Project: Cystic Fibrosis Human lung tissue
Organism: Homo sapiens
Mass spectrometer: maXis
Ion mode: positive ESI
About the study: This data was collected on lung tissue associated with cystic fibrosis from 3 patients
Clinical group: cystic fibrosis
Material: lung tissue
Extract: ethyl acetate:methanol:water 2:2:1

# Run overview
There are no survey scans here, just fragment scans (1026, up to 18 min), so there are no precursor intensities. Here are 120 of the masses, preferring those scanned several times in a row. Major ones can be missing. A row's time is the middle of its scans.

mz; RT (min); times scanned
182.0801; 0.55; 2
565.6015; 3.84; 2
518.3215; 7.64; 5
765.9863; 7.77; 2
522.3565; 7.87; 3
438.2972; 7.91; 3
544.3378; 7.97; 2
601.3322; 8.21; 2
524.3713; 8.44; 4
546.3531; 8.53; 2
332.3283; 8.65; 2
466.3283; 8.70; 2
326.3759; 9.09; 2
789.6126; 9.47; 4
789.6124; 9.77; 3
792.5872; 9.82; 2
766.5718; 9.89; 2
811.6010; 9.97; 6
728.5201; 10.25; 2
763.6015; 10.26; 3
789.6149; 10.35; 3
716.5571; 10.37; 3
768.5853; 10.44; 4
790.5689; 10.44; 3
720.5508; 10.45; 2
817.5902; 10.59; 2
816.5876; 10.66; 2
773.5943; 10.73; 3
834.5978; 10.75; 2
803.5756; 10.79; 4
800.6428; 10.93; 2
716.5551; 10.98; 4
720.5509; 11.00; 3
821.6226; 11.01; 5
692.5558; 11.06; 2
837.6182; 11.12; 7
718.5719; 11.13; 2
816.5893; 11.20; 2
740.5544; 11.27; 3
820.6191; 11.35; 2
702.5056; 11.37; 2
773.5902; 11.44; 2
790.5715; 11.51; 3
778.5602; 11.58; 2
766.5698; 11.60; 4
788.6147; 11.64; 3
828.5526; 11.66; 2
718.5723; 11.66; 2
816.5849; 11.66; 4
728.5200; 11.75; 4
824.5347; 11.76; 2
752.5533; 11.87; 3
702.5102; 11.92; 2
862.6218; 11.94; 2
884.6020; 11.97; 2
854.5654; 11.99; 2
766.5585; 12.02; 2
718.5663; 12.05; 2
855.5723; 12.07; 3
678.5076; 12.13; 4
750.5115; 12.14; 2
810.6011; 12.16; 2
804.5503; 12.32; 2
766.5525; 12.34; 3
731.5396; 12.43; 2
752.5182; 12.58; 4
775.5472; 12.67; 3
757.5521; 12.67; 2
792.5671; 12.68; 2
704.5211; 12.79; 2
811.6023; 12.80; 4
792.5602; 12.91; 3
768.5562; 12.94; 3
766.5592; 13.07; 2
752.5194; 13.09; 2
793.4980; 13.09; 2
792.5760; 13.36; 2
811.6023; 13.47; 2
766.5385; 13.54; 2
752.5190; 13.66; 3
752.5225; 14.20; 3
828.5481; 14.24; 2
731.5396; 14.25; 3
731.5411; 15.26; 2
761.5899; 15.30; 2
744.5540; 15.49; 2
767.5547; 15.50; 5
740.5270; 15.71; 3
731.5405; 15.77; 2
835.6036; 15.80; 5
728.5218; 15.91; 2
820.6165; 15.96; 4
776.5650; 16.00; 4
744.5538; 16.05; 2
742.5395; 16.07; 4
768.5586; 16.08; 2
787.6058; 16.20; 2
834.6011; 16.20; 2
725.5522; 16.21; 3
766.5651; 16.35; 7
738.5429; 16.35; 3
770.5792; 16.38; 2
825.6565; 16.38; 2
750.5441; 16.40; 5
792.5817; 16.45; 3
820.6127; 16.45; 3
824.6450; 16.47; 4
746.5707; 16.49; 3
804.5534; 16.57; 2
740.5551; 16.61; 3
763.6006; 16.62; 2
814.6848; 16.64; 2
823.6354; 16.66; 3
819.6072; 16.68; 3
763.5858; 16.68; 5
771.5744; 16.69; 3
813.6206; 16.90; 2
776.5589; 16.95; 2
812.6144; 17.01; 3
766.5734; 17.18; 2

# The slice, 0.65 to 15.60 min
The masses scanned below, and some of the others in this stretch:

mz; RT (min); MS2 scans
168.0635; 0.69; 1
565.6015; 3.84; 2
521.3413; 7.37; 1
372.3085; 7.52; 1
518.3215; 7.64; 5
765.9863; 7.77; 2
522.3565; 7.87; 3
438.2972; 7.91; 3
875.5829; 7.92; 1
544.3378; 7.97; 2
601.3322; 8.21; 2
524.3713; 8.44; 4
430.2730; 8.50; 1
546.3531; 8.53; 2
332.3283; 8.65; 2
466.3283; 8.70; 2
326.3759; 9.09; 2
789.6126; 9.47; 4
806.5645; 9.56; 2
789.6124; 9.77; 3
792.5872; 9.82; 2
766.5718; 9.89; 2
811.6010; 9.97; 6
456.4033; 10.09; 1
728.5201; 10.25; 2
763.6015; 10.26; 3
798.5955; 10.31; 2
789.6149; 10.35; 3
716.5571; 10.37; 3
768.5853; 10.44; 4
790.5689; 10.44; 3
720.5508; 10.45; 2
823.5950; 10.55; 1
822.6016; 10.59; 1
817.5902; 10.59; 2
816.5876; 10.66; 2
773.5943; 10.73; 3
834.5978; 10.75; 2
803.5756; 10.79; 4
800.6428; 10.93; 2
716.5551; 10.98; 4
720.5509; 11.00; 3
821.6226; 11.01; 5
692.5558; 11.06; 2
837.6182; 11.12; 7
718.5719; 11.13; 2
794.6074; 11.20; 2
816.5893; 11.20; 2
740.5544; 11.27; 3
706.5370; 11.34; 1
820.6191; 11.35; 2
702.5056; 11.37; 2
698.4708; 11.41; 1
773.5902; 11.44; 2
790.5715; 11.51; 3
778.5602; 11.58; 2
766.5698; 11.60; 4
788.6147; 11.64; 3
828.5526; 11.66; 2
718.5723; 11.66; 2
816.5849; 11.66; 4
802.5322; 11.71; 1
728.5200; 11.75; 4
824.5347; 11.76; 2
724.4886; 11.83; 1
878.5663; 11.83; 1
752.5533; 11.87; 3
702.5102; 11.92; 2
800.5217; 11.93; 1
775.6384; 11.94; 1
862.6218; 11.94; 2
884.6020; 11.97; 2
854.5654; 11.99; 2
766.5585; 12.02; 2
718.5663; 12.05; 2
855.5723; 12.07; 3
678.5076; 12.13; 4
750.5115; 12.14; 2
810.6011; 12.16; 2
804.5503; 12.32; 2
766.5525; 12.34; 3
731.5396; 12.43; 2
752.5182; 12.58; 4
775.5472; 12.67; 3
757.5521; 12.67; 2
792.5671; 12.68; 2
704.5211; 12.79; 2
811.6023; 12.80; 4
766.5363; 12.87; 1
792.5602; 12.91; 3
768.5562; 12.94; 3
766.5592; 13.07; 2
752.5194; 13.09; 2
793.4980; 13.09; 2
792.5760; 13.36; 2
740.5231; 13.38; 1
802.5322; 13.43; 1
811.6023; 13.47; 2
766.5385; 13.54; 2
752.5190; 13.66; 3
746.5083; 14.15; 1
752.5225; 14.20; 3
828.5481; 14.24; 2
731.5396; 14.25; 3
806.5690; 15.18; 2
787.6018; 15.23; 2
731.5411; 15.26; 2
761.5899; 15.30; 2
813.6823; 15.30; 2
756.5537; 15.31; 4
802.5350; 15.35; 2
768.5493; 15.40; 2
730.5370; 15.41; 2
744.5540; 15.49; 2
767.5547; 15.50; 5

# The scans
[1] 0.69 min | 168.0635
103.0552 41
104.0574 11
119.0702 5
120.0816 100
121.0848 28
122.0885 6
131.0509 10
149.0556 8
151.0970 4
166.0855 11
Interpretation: Tentative formulas, best first: C8H10NO3+ 0.47.

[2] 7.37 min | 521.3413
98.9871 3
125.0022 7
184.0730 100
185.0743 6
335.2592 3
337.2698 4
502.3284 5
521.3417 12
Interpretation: Probably LPC 18:2, C26H50NO7P, as [M+H]+. The selected precursor is its M+1 isotope peak.

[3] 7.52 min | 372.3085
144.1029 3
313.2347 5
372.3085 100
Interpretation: The ion is C21H42NO4+. This scan alone may not settle the call.
Annotated peaks: 144.1029 C7H14NO2+; 313.2347 C18H33O4+; 372.3085 C21H42NO4+ precursor

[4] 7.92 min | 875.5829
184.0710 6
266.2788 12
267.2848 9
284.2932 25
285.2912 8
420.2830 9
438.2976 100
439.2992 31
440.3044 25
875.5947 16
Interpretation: Tentatively the lipid LPE O-16:1 (C21H44NO6P, [2M+H]+). Another ion of the same compound would help confirm this.
Annotated peaks: 284.2932 C18H38NO+; 285.2912 C17H37N2O+; 875.5947 C42H89N2O12P2+ precursor

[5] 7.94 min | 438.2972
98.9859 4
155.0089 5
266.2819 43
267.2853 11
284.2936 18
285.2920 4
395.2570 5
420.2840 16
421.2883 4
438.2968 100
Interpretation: Elutes with scan 4, and the two masses fit one molecule, C21H44NO6P, as [2M+H]+ there and [M+H]+ here. [M+H]+ of C21H44NO6P. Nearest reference: LPE O-16:1; the fit is partial. (ether lysophosphatidylethanolamine).
Annotated peaks: 155.0089 C3H8O5P+; 266.2819 C18H36N+; 284.2936 C18H38NO+; 420.2840 C21H43NO5P+; 438.2968 C21H45NO6P+ precursor

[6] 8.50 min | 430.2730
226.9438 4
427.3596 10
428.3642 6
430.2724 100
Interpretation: The ion is C24H41NNaO2S+. Another ion of the same compound would help confirm this.

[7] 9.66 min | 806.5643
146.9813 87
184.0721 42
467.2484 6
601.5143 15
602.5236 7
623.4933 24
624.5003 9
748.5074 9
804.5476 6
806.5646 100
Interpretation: The ion is C46H81NO8P+. Likely class: Glycerophospholipids. This scan alone may not settle the call.

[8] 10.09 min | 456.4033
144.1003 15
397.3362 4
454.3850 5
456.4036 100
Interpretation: Best ion formula, uncertain: C27H54NO4+. Likely class: Fatty Acyls.
Annotated peaks: 144.1003 C7H14NO2+; 456.4036 C27H54NO4+ precursor

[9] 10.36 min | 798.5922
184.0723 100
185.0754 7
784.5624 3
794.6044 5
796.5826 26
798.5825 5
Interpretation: Best ion formula, uncertain: C45H85NO8P+.

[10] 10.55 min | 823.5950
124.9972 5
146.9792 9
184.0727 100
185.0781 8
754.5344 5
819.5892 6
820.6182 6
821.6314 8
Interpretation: Best ion formula, uncertain: C46H84N2O8P+. Another ion of the same compound would help confirm this.
Annotated peaks: 754.5344 C42H77NO8P+

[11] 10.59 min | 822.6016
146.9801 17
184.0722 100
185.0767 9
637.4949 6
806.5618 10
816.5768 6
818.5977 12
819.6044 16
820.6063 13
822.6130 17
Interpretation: Ion C47H85NO8P+, likely [M+H]+ of C47H84NO8P; structure open. Likely class: Glycerophospholipids.
Annotated peaks: 637.4949 C38H70O5P+; 806.5618 C46H81NO8P+

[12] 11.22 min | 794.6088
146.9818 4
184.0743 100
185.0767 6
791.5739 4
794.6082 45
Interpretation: Ion C46H85NO7P+, likely [M+H]+ of C46H84NO7P; structure open. Likely class: Glycerophospholipids.

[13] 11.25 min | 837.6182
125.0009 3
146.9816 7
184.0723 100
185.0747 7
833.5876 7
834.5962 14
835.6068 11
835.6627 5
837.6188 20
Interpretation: Best ion formula, uncertain: C47H86N2O8P+. Another ion of the same compound would help confirm this.

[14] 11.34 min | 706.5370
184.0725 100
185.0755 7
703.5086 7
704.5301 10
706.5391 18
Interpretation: Probably PC 30:0, C38H76NO8P, as [M+H]+.

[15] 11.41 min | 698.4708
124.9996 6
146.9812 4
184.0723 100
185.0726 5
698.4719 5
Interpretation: Tentatively the lipid PC 30:4 (C38H68NO8P, [M+H]+).

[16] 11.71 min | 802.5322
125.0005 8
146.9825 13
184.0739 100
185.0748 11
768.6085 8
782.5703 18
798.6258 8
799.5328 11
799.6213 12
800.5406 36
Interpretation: Best ion formula, uncertain: C46H77NO8P+.

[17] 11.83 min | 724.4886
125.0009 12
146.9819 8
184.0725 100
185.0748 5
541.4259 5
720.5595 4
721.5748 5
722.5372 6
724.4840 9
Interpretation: Probably PC 32:5, C40H70NO8P, as [M+H]+.

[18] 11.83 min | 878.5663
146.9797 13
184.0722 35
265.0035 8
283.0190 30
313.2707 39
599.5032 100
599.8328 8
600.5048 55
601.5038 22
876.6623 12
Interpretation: Best ion formula, uncertain: C45H85NO13P+. This scan alone may not settle the call.
Annotated peaks: 283.0190 C8H12O9P+; 313.2707 C19H37O3+; 599.5032 C39H67O4+

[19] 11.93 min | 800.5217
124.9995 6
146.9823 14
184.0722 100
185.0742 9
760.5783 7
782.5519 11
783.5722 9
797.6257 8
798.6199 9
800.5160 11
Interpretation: Best ion formula, uncertain: C44H76NNaO8P+. Another ion of the same compound would help confirm this.

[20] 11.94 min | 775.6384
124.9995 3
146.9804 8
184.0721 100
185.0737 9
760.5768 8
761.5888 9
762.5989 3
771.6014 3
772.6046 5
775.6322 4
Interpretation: Tentatively the lipid PC O-36:1 (C44H88NO7P, [M+H]+). The selected precursor is its M+1 isotope peak.

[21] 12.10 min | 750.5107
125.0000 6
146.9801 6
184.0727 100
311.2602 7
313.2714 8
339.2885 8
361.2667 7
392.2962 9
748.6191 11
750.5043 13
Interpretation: Best ion formula, uncertain: C42H73NO8P+. This scan alone may not settle the call.
Annotated peaks: 313.2714 C19H37O3+; 339.2885 C21H39O3+; 750.5043 C42H73NO8P+ precursor

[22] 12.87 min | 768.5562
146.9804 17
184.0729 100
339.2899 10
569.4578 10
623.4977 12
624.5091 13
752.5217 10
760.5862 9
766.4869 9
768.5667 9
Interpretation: Best ion formula, uncertain: C43H79NO8P+.
Annotated peaks: 339.2899 C21H39O3+; 624.5091 C37H71NO4P+; 752.5217 C42H75NO8P+

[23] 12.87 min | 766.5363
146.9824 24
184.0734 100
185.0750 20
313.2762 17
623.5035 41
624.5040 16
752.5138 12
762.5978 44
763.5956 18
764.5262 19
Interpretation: Best ion formula, uncertain: C43H77NO8P+.

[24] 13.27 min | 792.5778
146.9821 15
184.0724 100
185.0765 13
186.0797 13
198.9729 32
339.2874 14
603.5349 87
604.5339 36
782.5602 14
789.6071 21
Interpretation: The ion is C42H83NO10P+. Likely class: Glycerophospholipids.
Annotated peaks: 339.2874 C21H39O3+; 603.5349 C39H71O4+

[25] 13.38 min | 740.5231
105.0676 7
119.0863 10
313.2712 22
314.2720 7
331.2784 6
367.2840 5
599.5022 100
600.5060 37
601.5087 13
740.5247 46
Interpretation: Fragments are those of a phosphatidylethanolamine. Mass fits PE 36:4, C41H74NO8P, as [M+H]+.
Annotated peaks: 119.0863 C9H11+; 313.2712 C19H37O3+; 367.2840 C22H39O4+; 599.5022 C39H67O4+; 740.5247 C41H75NO8P+ precursor

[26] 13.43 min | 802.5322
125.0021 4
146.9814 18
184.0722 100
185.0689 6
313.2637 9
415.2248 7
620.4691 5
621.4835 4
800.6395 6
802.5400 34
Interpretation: The ion is C44H78NNaO8P+. Likely class: Glycerophospholipids. Another ion of the same compound would help confirm this.

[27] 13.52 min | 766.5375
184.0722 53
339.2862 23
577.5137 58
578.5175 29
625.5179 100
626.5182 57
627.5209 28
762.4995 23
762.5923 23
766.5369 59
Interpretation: The ion is C43H77NO8P+. Likely class: Glycerophospholipids.
Annotated peaks: 339.2862 C21H39O3+; 625.5179 C41H69O4+; 766.5369 C43H77NO8P+ precursor

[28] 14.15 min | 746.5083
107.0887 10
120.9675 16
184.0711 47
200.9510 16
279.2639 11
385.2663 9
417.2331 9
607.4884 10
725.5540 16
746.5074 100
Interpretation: The ion is C41H74NNaO7P+. Likely class: Glycerophospholipids. Another ion of the same compound would help confirm this.
Annotated peaks: 120.9675 C2H2O4P+; 279.2639 C17H36NaO+; 417.2331 C19H39NaO6P+; 746.5074 C41H74NNaO7P+ precursor

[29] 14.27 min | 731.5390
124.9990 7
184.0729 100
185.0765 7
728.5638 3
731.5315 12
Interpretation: Probably PC 32:2, C40H76NO8P, as [M+H]+. The selected precursor is its M+1 isotope peak.

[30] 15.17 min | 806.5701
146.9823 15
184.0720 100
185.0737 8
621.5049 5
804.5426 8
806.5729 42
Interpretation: Probably PC 38:6, C46H80NO8P, as [M+H]+.

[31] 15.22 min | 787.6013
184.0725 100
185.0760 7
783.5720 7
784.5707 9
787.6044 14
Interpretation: The ion is C44H85NO8P+. Likely class: Glycerophospholipids. The selected precursor is its M+1 isotope peak.

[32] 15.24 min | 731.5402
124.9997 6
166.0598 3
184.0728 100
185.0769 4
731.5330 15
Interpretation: Probably PC 32:2, C40H76NO8P, as [M+H]+. The selected precursor is its M+1 isotope peak.

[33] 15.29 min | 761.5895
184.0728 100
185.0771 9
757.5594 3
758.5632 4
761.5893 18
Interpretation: Tentatively the lipid PC 34:1 (C42H82NO8P, [M+H]+). The selected precursor is its M+1 isotope peak.

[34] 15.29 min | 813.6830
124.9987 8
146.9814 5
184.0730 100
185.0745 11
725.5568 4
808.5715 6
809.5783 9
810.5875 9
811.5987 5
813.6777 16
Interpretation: Ion C47H94N2O6P+, likely [M+H]+ of C47H93N2O6P; structure open. Likely class: Sphingolipids.

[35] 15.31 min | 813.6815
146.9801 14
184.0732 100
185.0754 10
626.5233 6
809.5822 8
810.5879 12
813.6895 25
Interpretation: Ion C47H94N2O6P+, likely [M+H]+ of C47H93N2O6P; structure open. Likely class: Sphingolipids.
Annotated peaks: 626.5233 C37H73NO4P+; 813.6895 C47H94N2O6P+ precursor

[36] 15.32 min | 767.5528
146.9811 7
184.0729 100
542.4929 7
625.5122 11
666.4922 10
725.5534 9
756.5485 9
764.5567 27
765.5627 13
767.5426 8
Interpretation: Tentatively the lipid PS 33:0 (C39H76NO10P, [M+NH4]+).
Annotated peaks: 542.4929 C36H64NO2+

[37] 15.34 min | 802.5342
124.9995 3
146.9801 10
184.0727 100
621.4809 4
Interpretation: Probably PC 38:8, C46H76NO8P, as [M+H]+.

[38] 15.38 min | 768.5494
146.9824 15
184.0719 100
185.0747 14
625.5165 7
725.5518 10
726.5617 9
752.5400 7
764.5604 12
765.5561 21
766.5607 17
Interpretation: Ion C43H79NO8P+, likely [M+H]+ of C43H78NO8P; structure open.
Annotated peaks: 725.5518 C42H78O7P+

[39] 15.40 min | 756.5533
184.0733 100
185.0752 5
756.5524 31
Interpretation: Ion C42H79NO8P+, likely [M+H]+ of C42H78NO8P; structure open. Likely class: Glycerophospholipids.

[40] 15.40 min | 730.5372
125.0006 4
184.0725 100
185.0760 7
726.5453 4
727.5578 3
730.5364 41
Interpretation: Ion C40H77NO8P+, likely [M+H]+ of C40H76NO8P; structure open. Likely class: Glycerophospholipids.

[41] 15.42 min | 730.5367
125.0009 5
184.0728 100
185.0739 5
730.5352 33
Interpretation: phosphatidylcholine; PC 32:2; C40H76NO8P; [M+H]+.

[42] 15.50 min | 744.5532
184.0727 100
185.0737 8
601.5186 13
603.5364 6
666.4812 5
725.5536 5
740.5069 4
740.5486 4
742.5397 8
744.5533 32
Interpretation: The ion is C41H79NO8P+. Likely class: Glycerophospholipids.
Annotated peaks: 601.5186 C39H69O4+; 603.5364 C39H71O4+; 666.4812 C38H69NO6P+; 744.5533 C41H79NO8P+ precursor

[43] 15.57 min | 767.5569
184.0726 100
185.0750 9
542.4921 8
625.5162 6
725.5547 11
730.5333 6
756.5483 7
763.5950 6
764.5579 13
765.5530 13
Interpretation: Tentatively the lipid PC 32:0;O2 (C40H80NO10P, [M+H]+). The selected precursor is its M+1 isotope peak.

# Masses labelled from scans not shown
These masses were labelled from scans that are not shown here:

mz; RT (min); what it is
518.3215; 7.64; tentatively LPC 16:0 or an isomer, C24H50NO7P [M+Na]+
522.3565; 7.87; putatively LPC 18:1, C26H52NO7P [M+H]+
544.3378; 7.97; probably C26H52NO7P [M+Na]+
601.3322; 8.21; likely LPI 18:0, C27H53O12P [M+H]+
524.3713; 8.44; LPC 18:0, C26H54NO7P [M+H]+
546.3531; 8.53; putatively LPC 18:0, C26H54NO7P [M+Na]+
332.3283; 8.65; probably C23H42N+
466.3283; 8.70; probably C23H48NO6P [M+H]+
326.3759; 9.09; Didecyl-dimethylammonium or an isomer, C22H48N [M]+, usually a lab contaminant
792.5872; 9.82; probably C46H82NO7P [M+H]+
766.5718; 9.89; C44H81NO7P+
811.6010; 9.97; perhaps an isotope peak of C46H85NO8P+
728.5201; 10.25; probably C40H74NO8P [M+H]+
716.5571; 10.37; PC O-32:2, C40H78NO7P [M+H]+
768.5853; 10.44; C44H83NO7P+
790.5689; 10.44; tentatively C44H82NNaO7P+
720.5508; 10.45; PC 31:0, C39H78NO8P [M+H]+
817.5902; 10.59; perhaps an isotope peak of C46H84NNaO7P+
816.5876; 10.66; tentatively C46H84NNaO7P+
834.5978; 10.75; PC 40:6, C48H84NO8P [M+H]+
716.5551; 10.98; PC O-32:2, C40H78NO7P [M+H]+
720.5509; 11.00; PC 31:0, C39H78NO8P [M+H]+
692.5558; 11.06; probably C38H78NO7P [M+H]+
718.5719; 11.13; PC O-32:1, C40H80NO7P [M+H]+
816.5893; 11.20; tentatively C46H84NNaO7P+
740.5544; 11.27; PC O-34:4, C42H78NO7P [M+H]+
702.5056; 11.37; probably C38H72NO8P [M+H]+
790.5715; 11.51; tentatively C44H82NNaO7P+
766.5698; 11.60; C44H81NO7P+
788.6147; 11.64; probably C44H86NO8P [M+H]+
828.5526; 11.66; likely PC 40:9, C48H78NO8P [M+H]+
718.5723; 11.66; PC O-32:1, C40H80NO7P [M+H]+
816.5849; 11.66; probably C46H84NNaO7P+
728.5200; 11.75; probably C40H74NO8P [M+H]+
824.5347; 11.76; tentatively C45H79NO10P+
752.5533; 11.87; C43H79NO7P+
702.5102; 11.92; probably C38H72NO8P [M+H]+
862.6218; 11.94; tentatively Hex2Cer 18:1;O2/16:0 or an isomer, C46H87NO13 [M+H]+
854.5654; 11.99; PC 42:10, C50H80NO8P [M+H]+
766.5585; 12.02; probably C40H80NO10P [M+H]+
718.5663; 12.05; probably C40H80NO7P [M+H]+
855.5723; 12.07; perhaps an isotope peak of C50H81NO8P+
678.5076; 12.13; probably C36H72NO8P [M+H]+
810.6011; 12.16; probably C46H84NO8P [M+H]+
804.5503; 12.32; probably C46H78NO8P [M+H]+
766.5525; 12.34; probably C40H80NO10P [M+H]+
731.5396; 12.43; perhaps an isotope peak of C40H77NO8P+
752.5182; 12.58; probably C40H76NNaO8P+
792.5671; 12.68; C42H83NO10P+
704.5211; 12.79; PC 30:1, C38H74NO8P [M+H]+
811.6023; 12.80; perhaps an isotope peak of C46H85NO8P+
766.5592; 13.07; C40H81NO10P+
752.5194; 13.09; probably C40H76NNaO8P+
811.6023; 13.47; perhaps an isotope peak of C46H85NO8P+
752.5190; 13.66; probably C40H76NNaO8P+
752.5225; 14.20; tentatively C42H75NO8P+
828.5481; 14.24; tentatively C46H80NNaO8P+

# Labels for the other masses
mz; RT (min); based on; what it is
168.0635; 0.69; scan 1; no label
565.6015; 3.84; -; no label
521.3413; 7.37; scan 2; perhaps an isotope peak of C26H51NO7P+
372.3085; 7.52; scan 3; probably C21H42NO4+
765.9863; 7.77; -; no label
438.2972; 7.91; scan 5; tentatively LPE O-16:1 or an isomer, C21H44NO6P [M+H]+
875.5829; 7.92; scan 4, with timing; probably [2M+H]+ of the molecule that gives 438.2972 (tentatively LPE O-16:1 or an isomer)
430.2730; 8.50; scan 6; probably C24H41NNaO2S+
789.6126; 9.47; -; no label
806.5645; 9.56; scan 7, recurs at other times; probably C46H81NO8P+ (perhaps background, or a peak's tail)
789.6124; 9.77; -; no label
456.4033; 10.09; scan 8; tentatively C27H54NO4+
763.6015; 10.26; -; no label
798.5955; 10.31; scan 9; tentatively C45H85NO8P+
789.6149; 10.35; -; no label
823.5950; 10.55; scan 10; tentatively C46H84N2O8P+
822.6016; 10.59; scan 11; probably C47H84NO8P [M+H]+
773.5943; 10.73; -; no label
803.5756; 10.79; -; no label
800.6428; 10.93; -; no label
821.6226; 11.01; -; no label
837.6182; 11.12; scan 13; tentatively C47H86N2O8P+
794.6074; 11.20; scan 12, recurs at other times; probably C46H84NO7P [M+H]+ (perhaps background, or a peak's tail)
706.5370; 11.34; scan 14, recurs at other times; likely PC 30:0, C38H76NO8P [M+H]+ (perhaps background, or a peak's tail)
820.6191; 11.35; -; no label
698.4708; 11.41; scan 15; tentatively PC 30:4, C38H68NO8P [M+H]+
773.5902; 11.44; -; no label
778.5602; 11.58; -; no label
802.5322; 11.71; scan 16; tentatively C46H77NO8P+
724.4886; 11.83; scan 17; likely PC 32:5, C40H70NO8P [M+H]+
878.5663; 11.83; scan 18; tentatively C45H85NO13P+
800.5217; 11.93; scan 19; tentatively C44H76NNaO8P+
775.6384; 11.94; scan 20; perhaps an isotope peak of C44H89NO7P+
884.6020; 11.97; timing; probably [M+Na]+ of the molecule that gives 862.6218 (tentatively Hex2Cer 18:1;O2/16:0 or an isomer)
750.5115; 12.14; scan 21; tentatively C42H73NO8P+
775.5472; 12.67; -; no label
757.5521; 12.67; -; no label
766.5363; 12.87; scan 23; tentatively C43H77NO8P+
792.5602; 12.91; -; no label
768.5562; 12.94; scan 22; tentatively C43H79NO8P+
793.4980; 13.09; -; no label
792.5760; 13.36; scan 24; C42H83NO10P+
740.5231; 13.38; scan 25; PE 36:4, C41H74NO8P [M+H]+
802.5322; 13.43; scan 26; probably C44H78NNaO8P+
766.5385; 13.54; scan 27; C43H77NO8P+
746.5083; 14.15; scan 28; probably C41H74NNaO7P+
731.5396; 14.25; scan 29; perhaps an isotope peak of C40H77NO8P+
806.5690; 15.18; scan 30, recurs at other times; likely PC 38:6, C46H80NO8P [M+H]+ (perhaps background, or a peak's tail)
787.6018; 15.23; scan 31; perhaps an isotope peak of C44H85NO8P+
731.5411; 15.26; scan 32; perhaps an isotope peak of C40H77NO8P+
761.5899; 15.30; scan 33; perhaps an isotope peak of C42H83NO8P+
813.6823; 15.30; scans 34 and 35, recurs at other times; probably C47H93N2O6P [M+H]+ (perhaps background, or a peak's tail)
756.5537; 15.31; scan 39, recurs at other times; probably C42H78NO8P [M+H]+ (perhaps background, or a peak's tail)
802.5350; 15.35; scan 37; likely PC 38:8, C46H76NO8P [M+H]+
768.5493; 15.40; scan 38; probably C43H78NO8P [M+H]+
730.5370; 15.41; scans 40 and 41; PC 32:2, C40H76NO8P [M+H]+
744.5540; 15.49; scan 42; C41H79NO8P+
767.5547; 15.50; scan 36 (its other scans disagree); tentatively PS 33:0, C39H76NO10P [M+NH4]+

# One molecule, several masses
- At 7.91 min, 2 masses probably come from one molecule, tentatively LPE O-16:1 or an isomer (C21H44NO6P): 438.2972 [M+H]+ and 875.5829 [2M+H]+.
- At 11.94 min, 2 masses probably come from one molecule, tentatively Hex2Cer 18:1;O2/16:0 or an isomer (C46H87NO13): 862.6218 [M+H]+ and 884.6020 [M+Na]+.